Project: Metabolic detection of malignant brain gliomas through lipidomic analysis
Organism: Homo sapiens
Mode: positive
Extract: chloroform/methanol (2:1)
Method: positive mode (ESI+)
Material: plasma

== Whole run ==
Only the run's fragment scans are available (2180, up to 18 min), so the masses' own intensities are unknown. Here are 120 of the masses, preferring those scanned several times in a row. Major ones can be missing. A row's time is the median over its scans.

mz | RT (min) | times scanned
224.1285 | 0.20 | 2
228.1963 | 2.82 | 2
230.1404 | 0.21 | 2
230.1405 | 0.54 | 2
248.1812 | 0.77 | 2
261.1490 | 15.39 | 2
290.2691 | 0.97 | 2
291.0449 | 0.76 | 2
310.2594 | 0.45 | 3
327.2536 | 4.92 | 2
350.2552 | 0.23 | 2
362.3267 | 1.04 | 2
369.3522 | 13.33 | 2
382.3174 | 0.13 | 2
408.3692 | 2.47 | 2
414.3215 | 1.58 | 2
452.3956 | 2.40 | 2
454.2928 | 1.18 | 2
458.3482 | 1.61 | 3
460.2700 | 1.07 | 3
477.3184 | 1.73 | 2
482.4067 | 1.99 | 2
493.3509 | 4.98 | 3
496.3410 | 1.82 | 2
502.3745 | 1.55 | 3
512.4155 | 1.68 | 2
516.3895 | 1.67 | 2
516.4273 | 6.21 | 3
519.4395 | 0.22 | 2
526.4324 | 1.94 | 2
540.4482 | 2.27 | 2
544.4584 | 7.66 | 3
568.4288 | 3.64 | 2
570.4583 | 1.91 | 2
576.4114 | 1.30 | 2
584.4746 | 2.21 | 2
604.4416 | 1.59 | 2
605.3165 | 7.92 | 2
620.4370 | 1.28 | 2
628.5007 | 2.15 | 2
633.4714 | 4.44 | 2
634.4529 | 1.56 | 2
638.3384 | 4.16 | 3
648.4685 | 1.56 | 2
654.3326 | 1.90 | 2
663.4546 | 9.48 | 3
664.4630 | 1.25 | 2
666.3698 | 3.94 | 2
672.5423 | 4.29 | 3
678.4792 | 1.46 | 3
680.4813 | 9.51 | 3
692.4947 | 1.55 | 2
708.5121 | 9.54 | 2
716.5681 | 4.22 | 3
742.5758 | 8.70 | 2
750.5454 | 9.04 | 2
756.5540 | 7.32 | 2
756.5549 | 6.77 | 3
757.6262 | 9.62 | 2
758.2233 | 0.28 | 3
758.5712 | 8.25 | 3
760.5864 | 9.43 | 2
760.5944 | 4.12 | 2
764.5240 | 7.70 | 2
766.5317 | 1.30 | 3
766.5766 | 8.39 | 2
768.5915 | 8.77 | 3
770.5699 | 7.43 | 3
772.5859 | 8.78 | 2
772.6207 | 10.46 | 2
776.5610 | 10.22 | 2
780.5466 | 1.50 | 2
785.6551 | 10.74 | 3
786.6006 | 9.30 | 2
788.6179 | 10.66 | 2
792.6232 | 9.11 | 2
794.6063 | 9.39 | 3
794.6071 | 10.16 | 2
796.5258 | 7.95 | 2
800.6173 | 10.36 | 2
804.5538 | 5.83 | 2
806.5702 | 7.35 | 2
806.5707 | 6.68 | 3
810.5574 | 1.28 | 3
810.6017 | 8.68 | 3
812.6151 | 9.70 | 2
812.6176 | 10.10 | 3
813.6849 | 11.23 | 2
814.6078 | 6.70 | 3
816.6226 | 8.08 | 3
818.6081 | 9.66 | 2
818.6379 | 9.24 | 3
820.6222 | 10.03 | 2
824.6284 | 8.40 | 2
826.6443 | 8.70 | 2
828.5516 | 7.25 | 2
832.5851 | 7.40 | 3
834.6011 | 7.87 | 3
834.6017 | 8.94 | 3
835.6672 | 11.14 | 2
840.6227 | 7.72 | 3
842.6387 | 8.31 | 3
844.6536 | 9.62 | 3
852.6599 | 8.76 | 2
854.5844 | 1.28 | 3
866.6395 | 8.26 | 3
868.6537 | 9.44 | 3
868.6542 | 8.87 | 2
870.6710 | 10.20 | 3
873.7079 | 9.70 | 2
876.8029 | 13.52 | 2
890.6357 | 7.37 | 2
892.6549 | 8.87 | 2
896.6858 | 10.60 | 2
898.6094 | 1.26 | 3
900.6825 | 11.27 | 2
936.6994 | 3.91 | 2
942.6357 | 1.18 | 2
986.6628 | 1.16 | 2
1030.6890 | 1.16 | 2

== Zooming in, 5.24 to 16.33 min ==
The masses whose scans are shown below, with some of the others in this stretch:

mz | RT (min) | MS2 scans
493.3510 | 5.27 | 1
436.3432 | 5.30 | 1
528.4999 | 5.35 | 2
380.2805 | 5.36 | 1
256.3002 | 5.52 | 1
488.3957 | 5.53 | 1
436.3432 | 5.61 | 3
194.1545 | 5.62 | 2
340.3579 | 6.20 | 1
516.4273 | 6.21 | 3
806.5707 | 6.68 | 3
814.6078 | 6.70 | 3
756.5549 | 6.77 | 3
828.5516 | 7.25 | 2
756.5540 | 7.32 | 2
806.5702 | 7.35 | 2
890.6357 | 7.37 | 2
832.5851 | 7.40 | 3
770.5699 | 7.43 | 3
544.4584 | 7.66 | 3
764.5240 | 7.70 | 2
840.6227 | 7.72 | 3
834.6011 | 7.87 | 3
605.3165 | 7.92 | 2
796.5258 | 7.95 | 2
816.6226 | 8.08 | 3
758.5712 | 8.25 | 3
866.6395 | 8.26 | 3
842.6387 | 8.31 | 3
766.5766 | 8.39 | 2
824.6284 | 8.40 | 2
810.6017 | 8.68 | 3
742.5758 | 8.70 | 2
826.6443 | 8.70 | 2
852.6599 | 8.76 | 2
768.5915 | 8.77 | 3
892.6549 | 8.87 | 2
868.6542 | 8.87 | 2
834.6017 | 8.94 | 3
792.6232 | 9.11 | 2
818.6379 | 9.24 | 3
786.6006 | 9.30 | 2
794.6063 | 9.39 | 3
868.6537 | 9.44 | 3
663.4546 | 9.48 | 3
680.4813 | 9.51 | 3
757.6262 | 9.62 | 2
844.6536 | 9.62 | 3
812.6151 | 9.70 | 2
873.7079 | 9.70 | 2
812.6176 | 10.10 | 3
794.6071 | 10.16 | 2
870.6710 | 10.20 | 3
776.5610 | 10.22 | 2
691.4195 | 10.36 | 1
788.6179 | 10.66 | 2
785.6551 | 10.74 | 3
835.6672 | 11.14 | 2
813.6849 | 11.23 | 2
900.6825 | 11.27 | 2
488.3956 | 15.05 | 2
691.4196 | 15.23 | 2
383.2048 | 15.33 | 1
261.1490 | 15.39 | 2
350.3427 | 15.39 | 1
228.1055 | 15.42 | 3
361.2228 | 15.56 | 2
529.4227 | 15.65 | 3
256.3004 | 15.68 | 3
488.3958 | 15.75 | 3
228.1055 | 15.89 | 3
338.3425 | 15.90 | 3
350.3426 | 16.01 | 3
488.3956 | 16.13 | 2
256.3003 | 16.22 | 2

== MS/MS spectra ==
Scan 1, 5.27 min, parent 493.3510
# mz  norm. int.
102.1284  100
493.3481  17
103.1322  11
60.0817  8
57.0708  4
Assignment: Ion formula C27H50NaO6+; adduct and structure open. A better scan would help confirm this. Much of the strong signal is not assigned to this ion.

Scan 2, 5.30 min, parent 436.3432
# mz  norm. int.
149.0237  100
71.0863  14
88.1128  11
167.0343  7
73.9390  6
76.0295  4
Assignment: C26H46NO4+; most likely C26H42O4 as [M+NH4]+. No structure assigned.
Candidates for C26H42O4 [M+NH4]+, with the chance of each:
Dinonyl phthalate, CCCCCCCCCOC(=O)c1ccccc1C(=O)OCCCCCCCCC (0.11)
Octyl decyl phthalate, CCCCCCCCCCOC(=O)c1ccccc1C(=O)OCCCCCCCC (0.05)
1-O-heptyl 2-O-undecyl benzene-1,2-dicarboxylate, CCCCCCCCCCCOC(=O)c1ccccc1C(=O)OCCCCCCC (0.04)
bis(2-ethylheptyl) benzene-1,2-dicarboxylate, CCCCCC(CC)COC(=O)c1ccccc1C(=O)OCC(CC)CCCCC (0.03)
none of these (0.77)
Annotated peaks:
71.0863 C5H11+
149.0237 C8H5O3+
167.0343 C8H7O4+

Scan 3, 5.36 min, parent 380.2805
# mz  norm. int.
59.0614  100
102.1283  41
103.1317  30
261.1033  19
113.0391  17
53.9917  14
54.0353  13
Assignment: Best ion formula, uncertain: C22H38NO4+. A better scan would help confirm this. Much of the strong signal is not assigned to this ion.

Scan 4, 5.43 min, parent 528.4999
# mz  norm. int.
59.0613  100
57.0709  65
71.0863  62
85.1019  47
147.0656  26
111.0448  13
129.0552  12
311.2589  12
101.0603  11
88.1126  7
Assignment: C32H66NO4+; most likely C32H62O4 as [M+NH4]+. No structure assigned.
Candidates for C32H62O4 [M+NH4]+, with the chance of each:
bis(11-methyldodecyl) hexanedioate, CC(C)CCCCCCCCCCOC(=O)CCCCC(=O)OCCCCCCCCCCC(C)C (0.16)
ditridecyl hexanedioate, CCCCCCCCCCCCCOC(=O)CCCCC(=O)OCCCCCCCCCCCCC (0.12)
none of these (0.72)
Annotated peaks:
57.0709 C4H9+
71.0863 C5H11+
85.1019 C6H13+
101.0603 C5H9O2+
111.0448 C6H7O2+
129.0552 C6H9O3+
147.0656 C6H11O4+

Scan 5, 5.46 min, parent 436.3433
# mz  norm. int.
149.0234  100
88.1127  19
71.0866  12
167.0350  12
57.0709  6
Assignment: C26H46NO4+; most likely C26H42O4 as [M+NH4]+. No structure assigned. Likely class: Benzene and substituted derivatives.
Candidates for C26H42O4 [M+NH4]+, with the chance of each:
Dinonyl phthalate, CCCCCCCCCOC(=O)c1ccccc1C(=O)OCCCCCCCCC (0.11)
Octyl decyl phthalate, CCCCCCCCCCOC(=O)c1ccccc1C(=O)OCCCCCCCC (0.05)
1-O-heptyl 2-O-undecyl benzene-1,2-dicarboxylate, CCCCCCCCCCCOC(=O)c1ccccc1C(=O)OCCCCCCC (0.04)
bis(2-ethylheptyl) benzene-1,2-dicarboxylate, CCCCCC(CC)COC(=O)c1ccccc1C(=O)OCC(CC)CCCCC (0.03)
none of these (0.77)
Annotated peaks:
57.0709 C4H9+
71.0866 C5H11+
149.0234 C8H5O3+
167.0350 C8H7O4+

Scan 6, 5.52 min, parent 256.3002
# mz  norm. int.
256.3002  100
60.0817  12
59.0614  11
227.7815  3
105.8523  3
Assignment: Ion formula C17H38N+; adduct and structure open.

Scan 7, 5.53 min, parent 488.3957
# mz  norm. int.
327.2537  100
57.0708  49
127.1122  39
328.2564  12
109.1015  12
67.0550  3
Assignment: Best ion formula, uncertain: C27H54NO6+.
Annotated peaks:
57.0708 C4H9+
109.1015 C8H13+
127.1122 C8H15O+
327.2537 C19H35O4+ (loss of C8H19NO2)

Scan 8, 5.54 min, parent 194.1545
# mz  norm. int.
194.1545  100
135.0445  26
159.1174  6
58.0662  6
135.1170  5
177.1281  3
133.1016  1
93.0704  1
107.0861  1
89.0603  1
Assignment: C12H20NO+; most likely C12H19NO as [M+H]+. No structure assigned.

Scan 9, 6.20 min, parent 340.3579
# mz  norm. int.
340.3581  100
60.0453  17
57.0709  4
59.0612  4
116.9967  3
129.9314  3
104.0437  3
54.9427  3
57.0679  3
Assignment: Best ion formula, uncertain: C22H46NO+.
Candidates for C22H45NO [M+H]+, with the chance of each:
N-icosan-2-ylacetamide, CCCCCCCCCCCCCCCCCCC(C)NC(C)=O (0.11)
N-icosylacetamide, CCCCCCCCCCCCCCCCCCCCNC(C)=O (0.06)
Docosanamide, CCCCCCCCCCCCCCCCCCCCCC(N)=O (0.03)
none of these (0.80)
Annotated peaks:
57.0709 C4H9+
60.0453 C2H6NO+
340.3581 C22H46NO+ (precursor)

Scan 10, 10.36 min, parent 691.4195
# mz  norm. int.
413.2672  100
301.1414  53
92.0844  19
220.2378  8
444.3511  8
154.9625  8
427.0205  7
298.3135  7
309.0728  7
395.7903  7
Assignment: C40H60NaO8+; most likely C40H60O8 as [M+Na]+. No structure assigned. A better scan would help confirm this.
Annotated peaks:
301.1414 C16H22NaO4+
413.2672 C24H38NaO4+

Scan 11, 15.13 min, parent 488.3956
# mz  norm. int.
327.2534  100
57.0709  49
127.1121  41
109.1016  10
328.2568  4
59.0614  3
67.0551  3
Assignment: Best ion formula, uncertain: C27H54NO6+.
Annotated peaks:
57.0709 C4H9+
109.1016 C8H13+
127.1121 C8H15O+
327.2534 C19H35O4+ (loss of C8H19NO2)

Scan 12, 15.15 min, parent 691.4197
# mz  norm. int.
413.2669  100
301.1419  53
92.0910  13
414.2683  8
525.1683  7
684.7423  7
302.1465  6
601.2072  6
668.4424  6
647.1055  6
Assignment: Best ion formula, uncertain: C40H60NaO8+. A better scan would help confirm this.
Annotated peaks:
301.1419 C16H22NaO4+
413.2669 C24H38NaO4+

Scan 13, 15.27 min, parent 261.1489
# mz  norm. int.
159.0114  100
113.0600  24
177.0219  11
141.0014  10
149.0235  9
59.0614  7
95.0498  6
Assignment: Fragments with one fitting formula: 113.0600 C6H9O2+, 95.0498 C6H7O+.

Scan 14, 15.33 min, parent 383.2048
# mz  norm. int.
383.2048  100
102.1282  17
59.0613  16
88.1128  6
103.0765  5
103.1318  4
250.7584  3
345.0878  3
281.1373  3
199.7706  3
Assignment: Best ion formula, uncertain: C18H32NaO7+. A better scan would help confirm this.

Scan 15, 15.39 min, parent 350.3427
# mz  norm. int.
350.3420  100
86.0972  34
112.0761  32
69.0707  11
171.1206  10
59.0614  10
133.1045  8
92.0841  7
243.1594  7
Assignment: C23H44NO+; most likely C23H43NO as [M+H]+. No structure assigned.
Annotated peaks:
69.0707 C5H9+
86.0972 C5H12N+
112.0761 C6H10NO+
350.3420 C23H44NO+ (precursor)

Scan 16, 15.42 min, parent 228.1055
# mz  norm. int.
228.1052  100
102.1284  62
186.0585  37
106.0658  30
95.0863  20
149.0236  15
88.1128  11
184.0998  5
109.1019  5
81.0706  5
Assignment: Tentative formulas, best first: C11H18NO2S+ 0.84. The first would be C11H17NO2S as [M+H]+. If C11H18NO2S+: fragments: 186.0585 C8H12NO2S+, 109.1019 C8H13+, 106.0658 C7H8N+, 95.0863 C7H11+, 88.1128 C5H14N+, 81.0706 C6H9+. Mass differences fit C3H6 to 186.0585.

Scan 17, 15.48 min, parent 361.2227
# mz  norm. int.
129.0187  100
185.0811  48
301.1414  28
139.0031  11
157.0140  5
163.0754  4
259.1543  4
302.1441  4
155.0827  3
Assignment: Likely Tributyl citrate, CCCCOC(=O)CC(O)(CC(=O)OCCCC)C(=O)OCCCC (C18H32O7, [M+H]+). Likely class: Carboxylic acids and derivatives.
Candidates for C18H32O7 [M+H]+, with the chance of each:
Tributyl citrate, CCCCOC(=O)CC(O)(CC(=O)OCCCC)C(=O)OCCCC (0.86)
tris(2-methylpropyl) 2-hydroxypropane-1,2,3-tricarboxylate, CC(C)COC(=O)CC(O)(CC(=O)OCC(C)C)C(=O)OCC(C)C (0.04)
none of these (0.10)
Annotated peaks:
129.0187 C5H5O4+
157.0140 C6H5O5+
163.0754 C10H11O2+
185.0811 C9H13O4+ (loss of C9H20O3)

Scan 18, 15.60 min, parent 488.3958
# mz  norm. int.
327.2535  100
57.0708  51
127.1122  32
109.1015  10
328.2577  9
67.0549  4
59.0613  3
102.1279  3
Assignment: Best ion formula, uncertain: C27H54NO6+.
Annotated peaks:
57.0708 C4H9+
109.1015 C8H13+
127.1122 C8H15O+
327.2535 C19H35O4+ (loss of C8H19NO2)

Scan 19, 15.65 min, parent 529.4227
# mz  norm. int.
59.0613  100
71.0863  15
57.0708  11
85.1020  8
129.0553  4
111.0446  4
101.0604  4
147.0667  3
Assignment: Best ion formula, uncertain: C29H57N2O6+. Another ion of the same compound would help confirm this.
Annotated peaks:
57.0708 C4H9+
59.0613 C2H7N2+
71.0863 C5H11+
85.1020 C6H13+

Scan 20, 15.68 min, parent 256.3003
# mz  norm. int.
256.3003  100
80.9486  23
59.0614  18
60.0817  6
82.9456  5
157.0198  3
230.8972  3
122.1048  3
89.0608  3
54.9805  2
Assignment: Ion formula C17H38N+; adduct and structure open.

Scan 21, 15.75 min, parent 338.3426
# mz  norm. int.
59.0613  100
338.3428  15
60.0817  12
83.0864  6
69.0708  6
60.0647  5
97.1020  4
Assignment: Fragments with one fitting formula: 83.0864 C6H11+, 69.0708 C5H9+.

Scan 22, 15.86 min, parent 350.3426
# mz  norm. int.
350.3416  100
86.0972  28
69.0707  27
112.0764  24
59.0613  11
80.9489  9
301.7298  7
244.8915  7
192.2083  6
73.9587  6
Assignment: C23H44NO+; most likely C23H43NO as [M+H]+. No structure assigned. Likely class: Piperidines.
Annotated peaks:
69.0707 C5H9+
86.0972 C5H12N+
112.0764 C6H10NO+
350.3416 C23H44NO+ (precursor)

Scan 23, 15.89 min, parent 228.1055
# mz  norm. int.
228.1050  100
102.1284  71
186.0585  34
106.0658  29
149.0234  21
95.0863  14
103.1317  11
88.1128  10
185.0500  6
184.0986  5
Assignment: Tentative formulas, best first: C11H18NO2S+ 0.75. The first would be C11H17NO2S as [M+H]+. If C11H18NO2S+: peaks explained: 186.0585 C8H12NO2S+, 106.0658 C7H8N+, 95.0863 C7H11+, 88.1128 C5H14N+. Mass differences fit C3H6 to 186.0585.

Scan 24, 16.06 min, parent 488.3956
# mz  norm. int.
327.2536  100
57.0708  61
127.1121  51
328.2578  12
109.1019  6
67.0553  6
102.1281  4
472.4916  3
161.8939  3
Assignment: Best ion formula, uncertain: C27H54NO6+.
Annotated peaks:
57.0708 C4H9+
67.0553 C5H7+
109.1019 C8H13+
127.1121 C8H15O+
327.2536 C19H35O4+ (loss of C8H19NO2)

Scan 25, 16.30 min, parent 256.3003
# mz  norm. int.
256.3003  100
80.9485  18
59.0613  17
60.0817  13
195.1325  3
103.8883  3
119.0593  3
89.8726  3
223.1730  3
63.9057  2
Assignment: Ion formula C17H38N+; adduct and structure open.

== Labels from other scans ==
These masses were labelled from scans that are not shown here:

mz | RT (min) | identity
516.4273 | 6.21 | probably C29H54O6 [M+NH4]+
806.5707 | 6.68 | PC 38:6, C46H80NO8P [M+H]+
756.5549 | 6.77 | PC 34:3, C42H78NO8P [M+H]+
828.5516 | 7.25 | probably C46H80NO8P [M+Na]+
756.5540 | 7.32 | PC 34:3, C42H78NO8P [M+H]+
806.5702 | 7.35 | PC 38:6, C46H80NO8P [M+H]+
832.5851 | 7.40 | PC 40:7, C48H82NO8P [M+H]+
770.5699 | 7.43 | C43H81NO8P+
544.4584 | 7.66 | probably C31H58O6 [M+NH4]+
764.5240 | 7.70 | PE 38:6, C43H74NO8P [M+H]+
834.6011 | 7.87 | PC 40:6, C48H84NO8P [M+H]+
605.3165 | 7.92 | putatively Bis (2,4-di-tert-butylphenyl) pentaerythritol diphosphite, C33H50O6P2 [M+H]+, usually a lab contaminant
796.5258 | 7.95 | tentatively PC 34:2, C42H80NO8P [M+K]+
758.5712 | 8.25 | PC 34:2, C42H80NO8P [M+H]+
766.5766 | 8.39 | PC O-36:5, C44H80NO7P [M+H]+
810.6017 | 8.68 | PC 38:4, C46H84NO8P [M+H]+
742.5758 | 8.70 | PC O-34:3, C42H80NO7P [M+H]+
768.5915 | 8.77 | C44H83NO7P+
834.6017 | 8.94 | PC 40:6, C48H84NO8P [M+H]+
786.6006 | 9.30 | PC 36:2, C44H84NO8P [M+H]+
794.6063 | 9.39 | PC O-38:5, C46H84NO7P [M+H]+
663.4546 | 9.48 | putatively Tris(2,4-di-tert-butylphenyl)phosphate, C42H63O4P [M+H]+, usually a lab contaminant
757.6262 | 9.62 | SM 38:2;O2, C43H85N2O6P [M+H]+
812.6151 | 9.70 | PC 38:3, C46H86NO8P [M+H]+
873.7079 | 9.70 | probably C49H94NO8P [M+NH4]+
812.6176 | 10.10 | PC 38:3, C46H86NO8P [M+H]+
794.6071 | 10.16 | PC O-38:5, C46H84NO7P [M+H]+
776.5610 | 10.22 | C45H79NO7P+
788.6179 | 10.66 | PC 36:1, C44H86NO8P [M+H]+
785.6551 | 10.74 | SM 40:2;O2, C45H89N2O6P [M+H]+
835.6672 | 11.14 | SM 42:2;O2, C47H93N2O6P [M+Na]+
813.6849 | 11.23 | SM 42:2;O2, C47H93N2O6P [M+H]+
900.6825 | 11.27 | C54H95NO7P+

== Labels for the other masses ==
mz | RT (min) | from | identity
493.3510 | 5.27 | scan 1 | probably C27H50NaO6+ (the spectrum may be mixed)
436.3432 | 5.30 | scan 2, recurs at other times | probably C26H42O4 [M+NH4]+ (perhaps background, or a peak's tail)
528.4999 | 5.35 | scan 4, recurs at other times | probably C32H62O4 [M+NH4]+ (perhaps background, or a peak's tail)
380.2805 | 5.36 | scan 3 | tentatively C22H38NO4+ (the spectrum may be mixed)
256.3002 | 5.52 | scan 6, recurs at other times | probably C17H38N+ (perhaps background, or a peak's tail)
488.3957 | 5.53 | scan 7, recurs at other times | tentatively C27H54NO6+ (perhaps background, or a peak's tail)
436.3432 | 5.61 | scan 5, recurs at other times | probably C26H42O4 [M+NH4]+ (perhaps background, or a peak's tail)
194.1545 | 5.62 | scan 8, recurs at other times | probably C12H19NO [M+H]+ (perhaps background, or a peak's tail)
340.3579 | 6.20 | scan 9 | tentatively C22H46NO+
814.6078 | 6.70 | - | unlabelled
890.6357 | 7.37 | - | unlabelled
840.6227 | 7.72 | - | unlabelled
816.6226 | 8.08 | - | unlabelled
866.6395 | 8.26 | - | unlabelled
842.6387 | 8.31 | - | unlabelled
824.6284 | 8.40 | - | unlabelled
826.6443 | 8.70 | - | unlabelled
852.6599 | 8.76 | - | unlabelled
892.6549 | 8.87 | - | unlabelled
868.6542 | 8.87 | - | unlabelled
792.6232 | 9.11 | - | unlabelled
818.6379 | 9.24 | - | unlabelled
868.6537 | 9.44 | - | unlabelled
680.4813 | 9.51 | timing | probably [M+NH4]+ of the molecule that gives 663.4546 (putatively Tris(2,4-di-tert-butylphenyl)phosphate), usually a lab contaminant
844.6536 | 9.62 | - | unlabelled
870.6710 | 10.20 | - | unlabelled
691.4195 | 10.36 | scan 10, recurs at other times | probably C40H60O8 [M+Na]+ (perhaps background, or a peak's tail)
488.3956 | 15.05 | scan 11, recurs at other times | tentatively C27H54NO6+ (perhaps background, or a peak's tail)
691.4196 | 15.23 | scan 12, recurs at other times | tentatively C40H60NaO8+ (perhaps background, or a peak's tail)
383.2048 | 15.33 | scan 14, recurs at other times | tentatively C18H32NaO7+ (perhaps background, or a peak's tail)
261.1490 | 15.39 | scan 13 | unlabelled
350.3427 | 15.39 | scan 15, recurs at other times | probably C23H43NO [M+H]+ (perhaps background, or a peak's tail)
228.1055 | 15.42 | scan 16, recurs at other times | unlabelled (perhaps background, or a peak's tail)
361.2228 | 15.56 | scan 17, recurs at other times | likely Tributyl citrate, C18H32O7 [M+H]+, usually a lab contaminant (perhaps background, or a peak's tail)
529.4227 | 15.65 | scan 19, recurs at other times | tentatively C29H57N2O6+ (perhaps background, or a peak's tail)
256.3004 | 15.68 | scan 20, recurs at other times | probably C17H38N+ (perhaps background, or a peak's tail)
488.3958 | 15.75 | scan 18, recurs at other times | tentatively C27H54NO6+ (perhaps background, or a peak's tail)
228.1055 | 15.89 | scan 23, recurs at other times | unlabelled (perhaps background, or a peak's tail)
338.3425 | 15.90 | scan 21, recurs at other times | unlabelled (perhaps background, or a peak's tail)
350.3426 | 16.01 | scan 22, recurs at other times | probably C23H43NO [M+H]+ (perhaps background, or a peak's tail)
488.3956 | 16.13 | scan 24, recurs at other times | tentatively C27H54NO6+ (perhaps background, or a peak's tail)
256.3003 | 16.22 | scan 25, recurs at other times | probably C17H38N+ (perhaps background, or a peak's tail)

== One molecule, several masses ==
- At 9.48 min, 2 masses probably come from one molecule, putatively Tris(2,4-di-tert-butylphenyl)phosphate (C42H63O4P), usually a lab contaminant: 663.4546 [M+H]+ and 680.4813 [M+NH4]+.